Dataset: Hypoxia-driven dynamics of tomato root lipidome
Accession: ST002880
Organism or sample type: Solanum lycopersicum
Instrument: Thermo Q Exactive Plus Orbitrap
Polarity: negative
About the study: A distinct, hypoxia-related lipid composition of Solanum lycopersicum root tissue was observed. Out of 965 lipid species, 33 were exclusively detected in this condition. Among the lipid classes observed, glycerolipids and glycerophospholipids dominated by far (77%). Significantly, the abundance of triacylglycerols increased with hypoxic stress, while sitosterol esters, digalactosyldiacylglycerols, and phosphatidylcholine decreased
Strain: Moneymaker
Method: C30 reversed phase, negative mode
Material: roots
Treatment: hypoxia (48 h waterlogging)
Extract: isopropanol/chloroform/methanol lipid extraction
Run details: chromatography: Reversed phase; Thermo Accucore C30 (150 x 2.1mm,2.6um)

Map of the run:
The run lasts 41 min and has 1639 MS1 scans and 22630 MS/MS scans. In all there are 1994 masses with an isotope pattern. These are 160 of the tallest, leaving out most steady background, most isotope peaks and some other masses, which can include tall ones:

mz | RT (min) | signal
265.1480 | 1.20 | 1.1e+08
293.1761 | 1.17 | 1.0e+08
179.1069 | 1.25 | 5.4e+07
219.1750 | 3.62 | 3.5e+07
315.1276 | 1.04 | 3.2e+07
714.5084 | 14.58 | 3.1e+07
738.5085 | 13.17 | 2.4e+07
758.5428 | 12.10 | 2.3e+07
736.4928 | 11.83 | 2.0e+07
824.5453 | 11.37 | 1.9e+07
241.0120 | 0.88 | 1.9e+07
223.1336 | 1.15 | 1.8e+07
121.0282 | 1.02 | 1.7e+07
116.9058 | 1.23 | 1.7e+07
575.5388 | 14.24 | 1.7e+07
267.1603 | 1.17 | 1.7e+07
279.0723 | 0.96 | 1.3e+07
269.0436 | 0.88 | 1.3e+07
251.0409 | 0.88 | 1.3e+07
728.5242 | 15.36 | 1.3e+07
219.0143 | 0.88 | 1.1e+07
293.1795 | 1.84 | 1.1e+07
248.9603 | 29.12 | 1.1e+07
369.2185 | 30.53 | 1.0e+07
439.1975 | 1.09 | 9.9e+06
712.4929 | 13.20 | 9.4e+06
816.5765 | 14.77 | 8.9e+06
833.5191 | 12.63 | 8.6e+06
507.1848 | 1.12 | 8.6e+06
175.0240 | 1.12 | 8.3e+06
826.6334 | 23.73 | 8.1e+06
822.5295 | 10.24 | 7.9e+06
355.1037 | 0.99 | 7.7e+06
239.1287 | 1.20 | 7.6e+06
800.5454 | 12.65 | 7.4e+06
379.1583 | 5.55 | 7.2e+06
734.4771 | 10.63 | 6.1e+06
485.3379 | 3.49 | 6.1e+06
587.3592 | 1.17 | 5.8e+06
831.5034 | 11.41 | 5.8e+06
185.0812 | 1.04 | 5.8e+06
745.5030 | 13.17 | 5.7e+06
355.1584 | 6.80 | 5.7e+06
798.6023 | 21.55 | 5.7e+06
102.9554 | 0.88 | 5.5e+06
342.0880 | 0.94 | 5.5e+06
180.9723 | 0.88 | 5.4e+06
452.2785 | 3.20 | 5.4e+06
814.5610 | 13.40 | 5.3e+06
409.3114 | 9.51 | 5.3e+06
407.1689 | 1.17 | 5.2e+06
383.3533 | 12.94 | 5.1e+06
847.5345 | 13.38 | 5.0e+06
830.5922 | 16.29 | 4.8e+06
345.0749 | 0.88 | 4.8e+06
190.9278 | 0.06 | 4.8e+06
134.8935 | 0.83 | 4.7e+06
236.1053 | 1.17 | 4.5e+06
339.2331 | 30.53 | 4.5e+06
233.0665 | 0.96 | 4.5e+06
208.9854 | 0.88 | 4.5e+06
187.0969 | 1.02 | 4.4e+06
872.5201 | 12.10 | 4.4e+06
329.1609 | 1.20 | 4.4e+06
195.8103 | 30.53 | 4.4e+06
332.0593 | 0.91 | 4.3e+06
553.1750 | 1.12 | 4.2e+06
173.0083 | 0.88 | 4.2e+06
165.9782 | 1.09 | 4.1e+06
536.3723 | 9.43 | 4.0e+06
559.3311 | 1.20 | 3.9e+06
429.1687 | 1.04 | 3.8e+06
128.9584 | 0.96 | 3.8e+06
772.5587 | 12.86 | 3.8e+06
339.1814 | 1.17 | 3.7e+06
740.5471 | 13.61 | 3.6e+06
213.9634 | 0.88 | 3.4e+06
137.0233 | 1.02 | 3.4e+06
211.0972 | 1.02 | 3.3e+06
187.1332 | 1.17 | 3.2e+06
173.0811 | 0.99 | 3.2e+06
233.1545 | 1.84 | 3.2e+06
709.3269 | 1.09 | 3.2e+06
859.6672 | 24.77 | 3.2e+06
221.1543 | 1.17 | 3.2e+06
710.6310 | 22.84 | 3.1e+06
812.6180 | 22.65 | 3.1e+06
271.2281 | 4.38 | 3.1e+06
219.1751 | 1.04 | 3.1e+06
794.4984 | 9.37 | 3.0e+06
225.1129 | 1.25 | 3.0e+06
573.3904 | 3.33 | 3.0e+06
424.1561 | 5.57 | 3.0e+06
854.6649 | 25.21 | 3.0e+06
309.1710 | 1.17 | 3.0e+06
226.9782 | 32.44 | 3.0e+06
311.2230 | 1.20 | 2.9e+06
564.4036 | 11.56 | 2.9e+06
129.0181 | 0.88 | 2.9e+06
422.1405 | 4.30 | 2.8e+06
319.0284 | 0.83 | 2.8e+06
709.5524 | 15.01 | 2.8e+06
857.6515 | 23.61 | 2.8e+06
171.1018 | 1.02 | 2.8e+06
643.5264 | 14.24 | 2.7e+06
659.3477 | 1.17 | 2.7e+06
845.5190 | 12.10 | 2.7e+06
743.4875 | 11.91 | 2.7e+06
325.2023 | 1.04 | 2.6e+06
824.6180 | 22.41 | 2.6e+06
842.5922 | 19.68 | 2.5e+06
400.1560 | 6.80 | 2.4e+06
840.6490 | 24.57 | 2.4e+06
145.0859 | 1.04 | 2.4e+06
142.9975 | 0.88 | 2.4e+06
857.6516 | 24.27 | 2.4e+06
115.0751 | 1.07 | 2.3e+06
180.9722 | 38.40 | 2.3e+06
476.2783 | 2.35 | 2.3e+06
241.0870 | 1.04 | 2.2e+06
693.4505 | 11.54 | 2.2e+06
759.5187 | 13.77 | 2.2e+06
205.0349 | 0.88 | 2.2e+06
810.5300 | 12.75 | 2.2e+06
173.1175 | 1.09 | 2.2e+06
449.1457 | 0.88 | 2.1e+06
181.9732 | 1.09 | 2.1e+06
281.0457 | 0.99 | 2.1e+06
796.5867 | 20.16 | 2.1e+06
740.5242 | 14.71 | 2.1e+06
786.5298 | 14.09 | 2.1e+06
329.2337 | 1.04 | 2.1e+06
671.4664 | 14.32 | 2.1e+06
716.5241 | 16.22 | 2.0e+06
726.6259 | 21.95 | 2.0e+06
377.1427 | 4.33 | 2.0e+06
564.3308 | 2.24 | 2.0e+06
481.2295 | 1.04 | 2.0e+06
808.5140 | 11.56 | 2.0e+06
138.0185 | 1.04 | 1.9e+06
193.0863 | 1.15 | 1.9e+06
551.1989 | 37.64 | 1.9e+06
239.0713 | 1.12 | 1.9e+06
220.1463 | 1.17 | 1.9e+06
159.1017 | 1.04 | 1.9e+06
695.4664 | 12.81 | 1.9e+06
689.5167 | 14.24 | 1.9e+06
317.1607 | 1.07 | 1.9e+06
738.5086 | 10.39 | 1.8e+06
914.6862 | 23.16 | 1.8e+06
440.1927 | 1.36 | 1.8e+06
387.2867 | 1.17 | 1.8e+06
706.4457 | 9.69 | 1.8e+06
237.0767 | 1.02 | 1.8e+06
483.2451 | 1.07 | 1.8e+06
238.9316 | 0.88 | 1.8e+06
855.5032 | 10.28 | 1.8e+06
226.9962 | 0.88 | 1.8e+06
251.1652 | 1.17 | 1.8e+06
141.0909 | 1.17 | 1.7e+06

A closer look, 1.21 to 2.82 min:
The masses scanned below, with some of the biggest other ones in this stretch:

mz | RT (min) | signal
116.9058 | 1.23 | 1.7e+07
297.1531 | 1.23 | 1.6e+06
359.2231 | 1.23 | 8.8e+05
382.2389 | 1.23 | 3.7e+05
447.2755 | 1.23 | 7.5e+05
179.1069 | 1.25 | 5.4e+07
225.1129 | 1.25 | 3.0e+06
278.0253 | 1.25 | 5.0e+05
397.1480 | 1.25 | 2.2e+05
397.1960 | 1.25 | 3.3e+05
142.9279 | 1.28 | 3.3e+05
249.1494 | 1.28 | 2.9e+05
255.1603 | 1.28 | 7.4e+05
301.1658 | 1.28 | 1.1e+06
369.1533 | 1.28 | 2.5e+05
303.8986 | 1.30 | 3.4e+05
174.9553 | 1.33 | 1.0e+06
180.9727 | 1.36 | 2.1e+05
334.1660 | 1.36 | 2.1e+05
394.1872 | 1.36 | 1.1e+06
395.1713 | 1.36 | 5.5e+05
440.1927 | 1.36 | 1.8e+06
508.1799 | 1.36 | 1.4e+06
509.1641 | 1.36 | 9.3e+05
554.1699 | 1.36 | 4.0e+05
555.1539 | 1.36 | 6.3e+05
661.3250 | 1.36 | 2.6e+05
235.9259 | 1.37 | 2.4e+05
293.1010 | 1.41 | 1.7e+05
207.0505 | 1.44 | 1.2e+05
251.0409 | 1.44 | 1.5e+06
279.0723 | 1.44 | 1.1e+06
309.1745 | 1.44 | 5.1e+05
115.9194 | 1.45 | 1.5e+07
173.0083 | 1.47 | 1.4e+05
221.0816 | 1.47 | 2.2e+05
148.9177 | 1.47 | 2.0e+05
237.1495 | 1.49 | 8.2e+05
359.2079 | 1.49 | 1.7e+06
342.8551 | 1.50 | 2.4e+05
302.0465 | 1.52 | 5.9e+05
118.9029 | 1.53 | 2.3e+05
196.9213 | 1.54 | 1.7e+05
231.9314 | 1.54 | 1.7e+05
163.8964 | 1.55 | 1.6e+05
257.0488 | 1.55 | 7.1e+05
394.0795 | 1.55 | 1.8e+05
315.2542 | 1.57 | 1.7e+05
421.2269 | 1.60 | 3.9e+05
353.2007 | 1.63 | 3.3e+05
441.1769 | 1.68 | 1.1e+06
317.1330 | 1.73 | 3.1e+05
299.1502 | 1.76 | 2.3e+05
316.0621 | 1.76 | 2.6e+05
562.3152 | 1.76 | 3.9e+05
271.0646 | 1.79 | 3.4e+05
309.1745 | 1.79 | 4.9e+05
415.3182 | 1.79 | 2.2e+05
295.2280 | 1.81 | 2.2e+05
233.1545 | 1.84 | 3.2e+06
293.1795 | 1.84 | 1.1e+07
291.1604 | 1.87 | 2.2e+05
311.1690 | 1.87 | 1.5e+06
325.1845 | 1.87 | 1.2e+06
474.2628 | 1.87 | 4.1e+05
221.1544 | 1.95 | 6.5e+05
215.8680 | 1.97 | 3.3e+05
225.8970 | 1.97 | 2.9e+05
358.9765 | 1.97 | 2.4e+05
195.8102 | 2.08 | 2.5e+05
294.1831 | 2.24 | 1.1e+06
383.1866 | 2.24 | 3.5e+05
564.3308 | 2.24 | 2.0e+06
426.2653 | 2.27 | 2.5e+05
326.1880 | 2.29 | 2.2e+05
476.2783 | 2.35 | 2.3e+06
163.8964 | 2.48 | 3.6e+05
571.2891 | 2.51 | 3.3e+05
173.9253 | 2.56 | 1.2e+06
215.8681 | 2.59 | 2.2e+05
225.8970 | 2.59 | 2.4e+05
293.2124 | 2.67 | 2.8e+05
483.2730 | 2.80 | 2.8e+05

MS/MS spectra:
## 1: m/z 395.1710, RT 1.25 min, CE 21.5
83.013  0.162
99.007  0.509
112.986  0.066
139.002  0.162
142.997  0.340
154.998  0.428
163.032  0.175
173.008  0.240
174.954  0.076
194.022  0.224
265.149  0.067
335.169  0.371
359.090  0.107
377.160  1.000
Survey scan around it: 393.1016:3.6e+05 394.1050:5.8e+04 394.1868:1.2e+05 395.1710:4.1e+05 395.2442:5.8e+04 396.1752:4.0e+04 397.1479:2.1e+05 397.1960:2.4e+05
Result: Best ion formula, uncertain: C20H27O8-.
Peak formulas, by exact mass: 173.008 = C6H5O6-; 194.022 = C9H6O5-•; 377.160 = C20H25O7- (loss of H2O)

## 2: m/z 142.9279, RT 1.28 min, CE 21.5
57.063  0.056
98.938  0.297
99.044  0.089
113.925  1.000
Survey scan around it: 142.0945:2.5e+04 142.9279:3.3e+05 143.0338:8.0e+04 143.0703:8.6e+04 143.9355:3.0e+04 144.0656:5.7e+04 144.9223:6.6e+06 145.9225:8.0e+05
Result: Likely inorganic or metal-containing ion.

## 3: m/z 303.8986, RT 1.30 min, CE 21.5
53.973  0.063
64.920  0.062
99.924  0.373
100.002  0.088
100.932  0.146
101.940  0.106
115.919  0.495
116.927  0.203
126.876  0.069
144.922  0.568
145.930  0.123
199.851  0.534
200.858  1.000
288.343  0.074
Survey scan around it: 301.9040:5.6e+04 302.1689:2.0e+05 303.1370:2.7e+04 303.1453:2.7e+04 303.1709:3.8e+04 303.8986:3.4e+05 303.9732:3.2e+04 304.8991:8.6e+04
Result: Likely inorganic or metal-containing ion.

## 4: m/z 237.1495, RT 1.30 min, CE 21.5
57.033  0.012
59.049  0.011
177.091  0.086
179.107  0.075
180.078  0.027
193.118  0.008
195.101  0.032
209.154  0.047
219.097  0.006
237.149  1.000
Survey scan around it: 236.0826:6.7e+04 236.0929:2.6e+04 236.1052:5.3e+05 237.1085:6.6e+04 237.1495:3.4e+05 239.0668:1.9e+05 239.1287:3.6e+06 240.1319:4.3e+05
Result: Composition C14H21O3-; not identified further. This scan alone may not settle the call.
Peak formulas, by exact mass: 177.091 = C11H13O2- (loss of C3H8O); 179.107 = C11H15O2- (loss of C3H6O); 180.078 = C10H12O3-•; 209.154 = C13H21O2- (loss of CO); 237.149 = C14H21O3- (precursor)

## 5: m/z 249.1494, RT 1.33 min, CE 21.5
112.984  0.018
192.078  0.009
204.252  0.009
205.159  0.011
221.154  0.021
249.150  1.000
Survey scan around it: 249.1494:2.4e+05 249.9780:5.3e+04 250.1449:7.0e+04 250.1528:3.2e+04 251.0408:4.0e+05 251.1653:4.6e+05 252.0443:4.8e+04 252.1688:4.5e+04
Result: Best ion formula, uncertain: C15H21O3-. This scan alone may not settle the call.
Structure candidates for C15H22O3 [M-H]-, most likely first: 13% Anguillosporal, CCCCC(C)c1cc(O)c(CC)c(O)c1C=O; 87% something else
Peak formulas, by exact mass: 192.078 = C11H12O3-•; 205.159 = C14H21O- (loss of CO2); 221.154 = C14H21O2- (loss of CO); 249.150 = C15H21O3- (precursor)

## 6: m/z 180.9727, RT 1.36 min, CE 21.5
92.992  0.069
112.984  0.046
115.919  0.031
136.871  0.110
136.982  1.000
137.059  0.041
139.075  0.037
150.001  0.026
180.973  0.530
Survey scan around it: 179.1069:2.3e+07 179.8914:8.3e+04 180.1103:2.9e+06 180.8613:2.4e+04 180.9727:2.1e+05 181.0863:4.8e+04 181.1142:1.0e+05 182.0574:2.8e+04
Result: Likely inorganic or metal-containing ion.

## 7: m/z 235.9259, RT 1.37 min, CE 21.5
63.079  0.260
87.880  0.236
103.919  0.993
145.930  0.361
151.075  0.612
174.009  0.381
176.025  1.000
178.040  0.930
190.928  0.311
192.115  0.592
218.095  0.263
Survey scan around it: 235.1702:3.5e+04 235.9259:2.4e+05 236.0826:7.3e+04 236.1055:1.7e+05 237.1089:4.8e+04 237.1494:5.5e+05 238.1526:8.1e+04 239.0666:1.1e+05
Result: Likely inorganic or metal-containing ion. This scan alone may not settle the call. The spectrum may be mixed.

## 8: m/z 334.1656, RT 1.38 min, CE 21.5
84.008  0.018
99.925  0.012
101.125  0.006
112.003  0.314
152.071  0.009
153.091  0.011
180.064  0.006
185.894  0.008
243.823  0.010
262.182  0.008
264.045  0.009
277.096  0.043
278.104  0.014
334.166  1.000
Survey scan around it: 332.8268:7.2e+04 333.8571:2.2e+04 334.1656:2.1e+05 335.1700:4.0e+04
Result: Best ion formula, uncertain: C18H24NO5-.

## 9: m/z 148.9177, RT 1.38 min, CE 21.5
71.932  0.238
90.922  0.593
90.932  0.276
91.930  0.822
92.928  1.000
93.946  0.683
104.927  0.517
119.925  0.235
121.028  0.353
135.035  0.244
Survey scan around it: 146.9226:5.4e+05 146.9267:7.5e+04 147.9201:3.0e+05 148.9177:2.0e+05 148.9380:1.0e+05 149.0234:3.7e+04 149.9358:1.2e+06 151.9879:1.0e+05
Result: Likely inorganic or metal-containing ion.

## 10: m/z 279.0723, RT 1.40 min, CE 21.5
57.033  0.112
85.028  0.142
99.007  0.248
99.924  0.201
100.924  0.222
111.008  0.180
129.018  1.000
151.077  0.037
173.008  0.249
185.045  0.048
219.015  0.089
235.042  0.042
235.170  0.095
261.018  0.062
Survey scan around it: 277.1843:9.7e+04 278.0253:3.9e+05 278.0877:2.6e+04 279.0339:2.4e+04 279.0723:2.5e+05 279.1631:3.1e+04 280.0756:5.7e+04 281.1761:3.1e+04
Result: Composition C10H15O9-; not identified further.

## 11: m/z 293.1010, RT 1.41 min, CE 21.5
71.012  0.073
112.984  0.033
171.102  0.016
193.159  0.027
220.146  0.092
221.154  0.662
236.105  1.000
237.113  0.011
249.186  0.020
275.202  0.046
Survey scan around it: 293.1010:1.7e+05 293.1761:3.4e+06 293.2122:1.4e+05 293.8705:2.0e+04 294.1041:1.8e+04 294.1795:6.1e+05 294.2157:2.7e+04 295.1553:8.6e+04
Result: Best ion formula, uncertain: C13H18NaO6-. This ion alone may not settle the call. The spectrum may be mixed.
Peak formulas, by exact mass: 71.012 = CH4NaO2-; 236.105 = C13H16O4-•

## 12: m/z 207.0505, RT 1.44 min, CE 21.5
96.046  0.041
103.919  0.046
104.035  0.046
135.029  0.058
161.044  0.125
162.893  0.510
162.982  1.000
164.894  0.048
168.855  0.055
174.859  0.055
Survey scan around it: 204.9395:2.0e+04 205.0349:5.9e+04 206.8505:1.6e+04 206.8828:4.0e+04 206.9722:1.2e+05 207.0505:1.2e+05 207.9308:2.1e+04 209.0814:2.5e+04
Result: Likely inorganic or metal-containing ion. The spectrum may be mixed.

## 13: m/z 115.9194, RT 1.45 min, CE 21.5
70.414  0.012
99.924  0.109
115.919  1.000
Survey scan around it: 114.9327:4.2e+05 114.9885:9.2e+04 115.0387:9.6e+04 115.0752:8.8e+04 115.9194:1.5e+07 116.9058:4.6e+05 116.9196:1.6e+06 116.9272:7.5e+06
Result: Likely inorganic or metal-containing ion. This scan alone may not settle the call.

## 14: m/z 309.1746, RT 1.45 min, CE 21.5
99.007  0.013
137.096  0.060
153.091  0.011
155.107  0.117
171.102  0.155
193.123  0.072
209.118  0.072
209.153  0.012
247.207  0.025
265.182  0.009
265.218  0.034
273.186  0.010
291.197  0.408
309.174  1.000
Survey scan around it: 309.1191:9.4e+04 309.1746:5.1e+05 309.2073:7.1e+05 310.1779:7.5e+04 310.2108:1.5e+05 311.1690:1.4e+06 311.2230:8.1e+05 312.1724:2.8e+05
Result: Best ion formula, uncertain: C14H29O5S-. The call may need more than this one scan. The spectrum may be mixed.

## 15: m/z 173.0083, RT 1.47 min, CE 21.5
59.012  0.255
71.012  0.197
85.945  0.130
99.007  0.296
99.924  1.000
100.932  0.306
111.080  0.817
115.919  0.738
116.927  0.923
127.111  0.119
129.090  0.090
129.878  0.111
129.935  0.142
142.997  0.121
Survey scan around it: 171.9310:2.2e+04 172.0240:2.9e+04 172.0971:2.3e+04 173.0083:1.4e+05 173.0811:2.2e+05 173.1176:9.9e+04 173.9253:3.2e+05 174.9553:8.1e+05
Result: Best ion formula, uncertain: C6H5O6-. Some main peaks are unassigned, so the spectrum may be mixed. The spectrum may be mixed.

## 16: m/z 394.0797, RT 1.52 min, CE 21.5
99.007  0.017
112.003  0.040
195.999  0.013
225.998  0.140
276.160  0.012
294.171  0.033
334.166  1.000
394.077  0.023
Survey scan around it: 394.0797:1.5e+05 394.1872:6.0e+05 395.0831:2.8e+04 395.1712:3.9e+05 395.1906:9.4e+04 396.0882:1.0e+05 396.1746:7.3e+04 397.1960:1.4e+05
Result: Composition C18H12N5O6-; not identified further. This scan alone may not settle the call. Some main peaks are unassigned, so the spectrum may be mixed. The spectrum may be mixed.

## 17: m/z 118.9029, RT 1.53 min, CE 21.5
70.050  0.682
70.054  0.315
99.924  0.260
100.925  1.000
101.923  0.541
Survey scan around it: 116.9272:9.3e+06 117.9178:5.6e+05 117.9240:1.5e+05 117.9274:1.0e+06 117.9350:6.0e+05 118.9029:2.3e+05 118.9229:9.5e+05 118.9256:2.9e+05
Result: Likely inorganic or metal-containing ion. The spectrum may be mixed.

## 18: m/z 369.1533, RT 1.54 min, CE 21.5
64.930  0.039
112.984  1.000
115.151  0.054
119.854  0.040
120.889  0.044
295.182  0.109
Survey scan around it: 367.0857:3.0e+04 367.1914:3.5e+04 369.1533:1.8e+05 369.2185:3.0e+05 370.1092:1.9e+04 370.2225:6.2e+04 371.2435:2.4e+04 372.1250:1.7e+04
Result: Best ion formula, uncertain: C16H26NaO8-. This ion alone may not settle the call. The spectrum may be mixed.

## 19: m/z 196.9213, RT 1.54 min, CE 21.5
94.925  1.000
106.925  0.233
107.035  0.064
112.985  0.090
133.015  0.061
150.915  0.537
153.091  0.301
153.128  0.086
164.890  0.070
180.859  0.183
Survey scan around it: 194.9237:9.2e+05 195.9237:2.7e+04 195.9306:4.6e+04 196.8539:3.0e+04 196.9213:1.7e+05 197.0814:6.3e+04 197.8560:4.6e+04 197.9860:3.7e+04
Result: Likely inorganic or metal-containing ion.

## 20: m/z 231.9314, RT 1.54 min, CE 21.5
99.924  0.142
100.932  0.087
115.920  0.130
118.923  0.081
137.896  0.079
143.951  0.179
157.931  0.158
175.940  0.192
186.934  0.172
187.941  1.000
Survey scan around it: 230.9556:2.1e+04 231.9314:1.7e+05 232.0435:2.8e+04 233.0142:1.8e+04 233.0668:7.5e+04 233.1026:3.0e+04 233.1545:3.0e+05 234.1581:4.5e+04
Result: Likely inorganic or metal-containing ion.

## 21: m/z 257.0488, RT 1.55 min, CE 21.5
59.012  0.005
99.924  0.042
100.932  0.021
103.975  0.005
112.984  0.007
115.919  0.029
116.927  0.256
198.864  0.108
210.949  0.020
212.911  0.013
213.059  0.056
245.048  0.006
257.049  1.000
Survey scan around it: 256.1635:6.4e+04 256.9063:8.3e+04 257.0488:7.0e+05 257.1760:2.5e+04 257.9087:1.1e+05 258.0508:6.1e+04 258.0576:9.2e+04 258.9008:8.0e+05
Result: Likely inorganic or metal-containing ion.

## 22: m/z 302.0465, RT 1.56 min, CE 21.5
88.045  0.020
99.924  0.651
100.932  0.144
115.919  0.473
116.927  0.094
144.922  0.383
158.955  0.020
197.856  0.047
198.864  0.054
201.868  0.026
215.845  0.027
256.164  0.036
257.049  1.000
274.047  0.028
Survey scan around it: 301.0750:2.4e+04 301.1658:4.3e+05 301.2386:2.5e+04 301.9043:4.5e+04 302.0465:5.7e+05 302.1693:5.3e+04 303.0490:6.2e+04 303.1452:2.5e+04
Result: Likely inorganic or metal-containing ion.

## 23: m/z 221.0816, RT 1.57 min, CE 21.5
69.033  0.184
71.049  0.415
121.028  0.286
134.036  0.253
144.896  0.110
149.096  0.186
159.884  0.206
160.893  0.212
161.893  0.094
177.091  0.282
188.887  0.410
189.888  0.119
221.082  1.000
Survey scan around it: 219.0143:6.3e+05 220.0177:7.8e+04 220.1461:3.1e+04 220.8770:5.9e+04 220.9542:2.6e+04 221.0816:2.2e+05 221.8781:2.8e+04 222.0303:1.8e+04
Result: Tentatively Monobutyl phthalate, CCCCOC(=O)c1ccccc1C(=O)O (C12H14O4, [M-H]-).

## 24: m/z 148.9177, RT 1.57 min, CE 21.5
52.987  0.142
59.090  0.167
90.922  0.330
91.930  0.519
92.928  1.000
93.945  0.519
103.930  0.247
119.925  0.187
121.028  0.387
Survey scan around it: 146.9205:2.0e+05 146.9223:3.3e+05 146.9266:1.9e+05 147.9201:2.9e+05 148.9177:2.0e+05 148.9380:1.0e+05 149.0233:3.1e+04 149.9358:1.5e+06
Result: Likely inorganic or metal-containing ion.

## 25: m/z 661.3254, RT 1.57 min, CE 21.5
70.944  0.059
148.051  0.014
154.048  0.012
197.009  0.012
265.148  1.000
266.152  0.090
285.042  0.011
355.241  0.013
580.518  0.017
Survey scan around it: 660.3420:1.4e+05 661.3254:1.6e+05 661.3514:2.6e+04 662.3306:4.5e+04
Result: Candidate ion formulas, none certain: C36H45N4O8-, score 0.12.

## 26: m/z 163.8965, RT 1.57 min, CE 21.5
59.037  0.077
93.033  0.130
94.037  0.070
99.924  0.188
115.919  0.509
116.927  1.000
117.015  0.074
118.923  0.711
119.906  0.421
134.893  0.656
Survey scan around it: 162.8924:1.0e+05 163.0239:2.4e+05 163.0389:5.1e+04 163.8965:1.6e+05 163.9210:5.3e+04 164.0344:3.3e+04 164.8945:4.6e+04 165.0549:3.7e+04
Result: Likely inorganic or metal-containing ion.

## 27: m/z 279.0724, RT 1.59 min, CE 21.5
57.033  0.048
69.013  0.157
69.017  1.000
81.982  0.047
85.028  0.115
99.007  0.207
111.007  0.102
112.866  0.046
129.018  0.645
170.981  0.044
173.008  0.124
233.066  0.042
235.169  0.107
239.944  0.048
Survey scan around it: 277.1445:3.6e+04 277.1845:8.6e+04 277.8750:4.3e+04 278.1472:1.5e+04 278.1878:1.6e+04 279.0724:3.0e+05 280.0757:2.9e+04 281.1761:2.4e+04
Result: Best ion formula, uncertain: C10H15O9-.

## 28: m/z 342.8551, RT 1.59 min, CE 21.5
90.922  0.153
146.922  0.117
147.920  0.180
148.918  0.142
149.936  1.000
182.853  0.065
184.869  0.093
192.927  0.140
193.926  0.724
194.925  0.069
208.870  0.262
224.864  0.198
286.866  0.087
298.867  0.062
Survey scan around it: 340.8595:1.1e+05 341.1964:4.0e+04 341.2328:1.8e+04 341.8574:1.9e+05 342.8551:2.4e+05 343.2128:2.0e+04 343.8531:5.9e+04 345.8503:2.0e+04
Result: Likely inorganic or metal-containing ion.

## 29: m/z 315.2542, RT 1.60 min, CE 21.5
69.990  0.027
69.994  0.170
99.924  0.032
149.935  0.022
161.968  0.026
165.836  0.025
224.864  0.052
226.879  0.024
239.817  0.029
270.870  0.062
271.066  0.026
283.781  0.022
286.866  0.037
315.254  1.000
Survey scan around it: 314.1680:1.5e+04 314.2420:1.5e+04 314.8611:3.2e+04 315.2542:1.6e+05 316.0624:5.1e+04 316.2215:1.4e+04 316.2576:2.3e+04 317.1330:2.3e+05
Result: Best ion formula, uncertain: C18H35O4-.

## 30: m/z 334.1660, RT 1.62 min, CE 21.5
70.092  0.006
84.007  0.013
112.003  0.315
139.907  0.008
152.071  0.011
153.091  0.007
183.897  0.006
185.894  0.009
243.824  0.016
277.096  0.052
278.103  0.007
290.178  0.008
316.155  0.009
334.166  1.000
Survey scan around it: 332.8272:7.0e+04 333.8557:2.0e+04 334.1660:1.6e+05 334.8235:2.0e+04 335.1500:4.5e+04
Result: Composition C18H24NO5-; not identified further. Possibly formed in the source.

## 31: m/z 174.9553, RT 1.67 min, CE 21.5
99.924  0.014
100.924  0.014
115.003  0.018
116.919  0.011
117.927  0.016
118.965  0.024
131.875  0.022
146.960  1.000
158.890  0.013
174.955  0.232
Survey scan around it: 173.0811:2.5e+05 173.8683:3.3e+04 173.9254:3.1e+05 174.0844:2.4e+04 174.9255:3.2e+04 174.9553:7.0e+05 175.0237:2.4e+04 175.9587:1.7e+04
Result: Likely inorganic or metal-containing ion.

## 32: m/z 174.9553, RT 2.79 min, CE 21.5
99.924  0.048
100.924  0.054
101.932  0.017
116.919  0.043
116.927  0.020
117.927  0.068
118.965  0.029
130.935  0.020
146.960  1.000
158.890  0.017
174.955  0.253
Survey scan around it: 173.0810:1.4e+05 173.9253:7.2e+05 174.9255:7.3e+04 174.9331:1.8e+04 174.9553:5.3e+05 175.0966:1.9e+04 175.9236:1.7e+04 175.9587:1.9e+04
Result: Likely inorganic or metal-containing ion.

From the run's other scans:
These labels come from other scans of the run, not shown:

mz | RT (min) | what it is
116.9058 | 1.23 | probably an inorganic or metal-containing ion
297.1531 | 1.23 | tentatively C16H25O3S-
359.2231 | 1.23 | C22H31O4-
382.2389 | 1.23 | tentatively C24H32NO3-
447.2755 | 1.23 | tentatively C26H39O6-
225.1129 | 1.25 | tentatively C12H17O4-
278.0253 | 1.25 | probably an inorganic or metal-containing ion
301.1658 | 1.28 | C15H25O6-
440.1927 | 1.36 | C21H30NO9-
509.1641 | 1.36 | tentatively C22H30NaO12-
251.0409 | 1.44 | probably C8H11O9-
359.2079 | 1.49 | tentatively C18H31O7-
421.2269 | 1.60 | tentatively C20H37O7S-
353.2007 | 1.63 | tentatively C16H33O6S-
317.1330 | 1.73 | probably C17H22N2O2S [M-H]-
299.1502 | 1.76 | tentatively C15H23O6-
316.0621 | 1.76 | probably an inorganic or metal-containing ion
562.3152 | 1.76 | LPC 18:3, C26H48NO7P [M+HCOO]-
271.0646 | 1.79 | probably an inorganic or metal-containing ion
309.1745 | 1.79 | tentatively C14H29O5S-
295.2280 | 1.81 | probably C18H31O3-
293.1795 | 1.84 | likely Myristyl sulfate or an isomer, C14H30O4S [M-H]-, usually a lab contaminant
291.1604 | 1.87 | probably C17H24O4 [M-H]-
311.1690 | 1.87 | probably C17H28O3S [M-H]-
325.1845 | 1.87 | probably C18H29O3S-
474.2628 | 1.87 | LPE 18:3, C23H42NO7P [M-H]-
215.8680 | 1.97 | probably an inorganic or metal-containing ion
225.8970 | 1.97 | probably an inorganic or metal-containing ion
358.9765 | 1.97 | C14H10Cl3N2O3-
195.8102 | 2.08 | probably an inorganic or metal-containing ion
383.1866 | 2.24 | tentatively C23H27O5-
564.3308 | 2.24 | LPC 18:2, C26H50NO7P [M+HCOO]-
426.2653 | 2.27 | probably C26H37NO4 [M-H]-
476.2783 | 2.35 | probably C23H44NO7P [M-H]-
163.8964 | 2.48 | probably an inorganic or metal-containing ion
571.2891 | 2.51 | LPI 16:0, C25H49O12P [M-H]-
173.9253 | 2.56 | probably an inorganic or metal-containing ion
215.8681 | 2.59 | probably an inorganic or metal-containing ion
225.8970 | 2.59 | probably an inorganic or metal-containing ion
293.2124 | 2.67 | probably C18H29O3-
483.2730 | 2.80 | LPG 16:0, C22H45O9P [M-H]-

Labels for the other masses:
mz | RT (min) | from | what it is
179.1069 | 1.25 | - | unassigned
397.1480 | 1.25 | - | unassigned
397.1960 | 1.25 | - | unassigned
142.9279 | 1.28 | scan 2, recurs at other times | probably an inorganic or metal-containing ion (perhaps background, or a peak's tail)
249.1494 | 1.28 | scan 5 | tentatively C15H21O3-
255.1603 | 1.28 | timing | probably [M-H]- of the molecule that gives 301.1658 (C14H24O4)
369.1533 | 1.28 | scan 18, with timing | probably [M+HCOO+HCOONa]- of the molecule that gives 301.1658 (C14H24O4)
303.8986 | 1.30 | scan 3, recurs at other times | probably an inorganic or metal-containing ion (perhaps background, or a peak's tail)
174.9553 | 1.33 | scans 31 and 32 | probably an inorganic or metal-containing ion
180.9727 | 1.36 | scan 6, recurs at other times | probably an inorganic or metal-containing ion (perhaps background, or a peak's tail)
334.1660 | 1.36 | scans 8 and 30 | tentatively C18H24NO5-
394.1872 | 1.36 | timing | probably [M-H]- of the molecule that gives 440.1927 (C20H29NO7)
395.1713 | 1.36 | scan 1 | tentatively C20H27O8-
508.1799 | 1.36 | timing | probably [M+HCOO+HCOONa]- of the molecule that gives 440.1927 (C20H29NO7)
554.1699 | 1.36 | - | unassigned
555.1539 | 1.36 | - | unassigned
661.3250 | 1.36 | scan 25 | unassigned
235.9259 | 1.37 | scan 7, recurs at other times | probably an inorganic or metal-containing ion (perhaps background, or a peak's tail)
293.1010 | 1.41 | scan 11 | tentatively C13H18NaO6- (the spectrum may be mixed)
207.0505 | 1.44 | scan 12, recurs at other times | probably an inorganic or metal-containing ion (perhaps background, or a peak's tail)
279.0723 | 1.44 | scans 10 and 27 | probably C10H15O9-
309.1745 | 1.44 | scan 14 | tentatively C14H29O5S- (the spectrum may be mixed)
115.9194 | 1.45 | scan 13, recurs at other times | probably an inorganic or metal-containing ion (perhaps background, or a peak's tail)
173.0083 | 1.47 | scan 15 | tentatively C6H5O6- (the spectrum may be mixed)
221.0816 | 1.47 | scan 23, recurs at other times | tentatively Monobutyl phthalate, C12H14O4 [M-H]-, usually a lab contaminant (perhaps background, or a peak's tail)
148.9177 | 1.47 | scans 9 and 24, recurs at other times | probably an inorganic or metal-containing ion (perhaps background, or a peak's tail)
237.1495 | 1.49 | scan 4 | probably C14H21O3-
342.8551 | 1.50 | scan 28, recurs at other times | probably an inorganic or metal-containing ion (perhaps background, or a peak's tail)
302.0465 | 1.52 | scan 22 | probably an inorganic or metal-containing ion
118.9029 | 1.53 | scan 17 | probably an inorganic or metal-containing ion
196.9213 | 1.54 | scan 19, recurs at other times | probably an inorganic or metal-containing ion (perhaps background, or a peak's tail)
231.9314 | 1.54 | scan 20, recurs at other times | probably an inorganic or metal-containing ion (perhaps background, or a peak's tail)
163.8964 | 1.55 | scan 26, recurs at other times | probably an inorganic or metal-containing ion (perhaps background, or a peak's tail)
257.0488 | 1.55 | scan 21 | probably an inorganic or metal-containing ion
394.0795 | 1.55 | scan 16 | probably C18H12N5O6- (the spectrum may be mixed)
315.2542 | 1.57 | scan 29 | tentatively C18H35O4-
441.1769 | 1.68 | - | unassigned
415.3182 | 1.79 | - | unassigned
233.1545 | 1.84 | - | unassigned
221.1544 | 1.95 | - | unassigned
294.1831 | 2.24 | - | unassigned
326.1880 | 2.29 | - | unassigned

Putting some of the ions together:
- At 1.28 min, 3 masses probably come from one molecule, C14H24O4: 301.1658 [M+HCOO]-, 255.1603 [M-H]- and 369.1533 [M+HCOO+HCOONa]-.
- At 1.36 min, 3 masses probably come from one molecule, C20H29NO7: 440.1927 [M+HCOO]-, 394.1872 [M-H]- and 508.1799 [M+HCOO+HCOONa]-.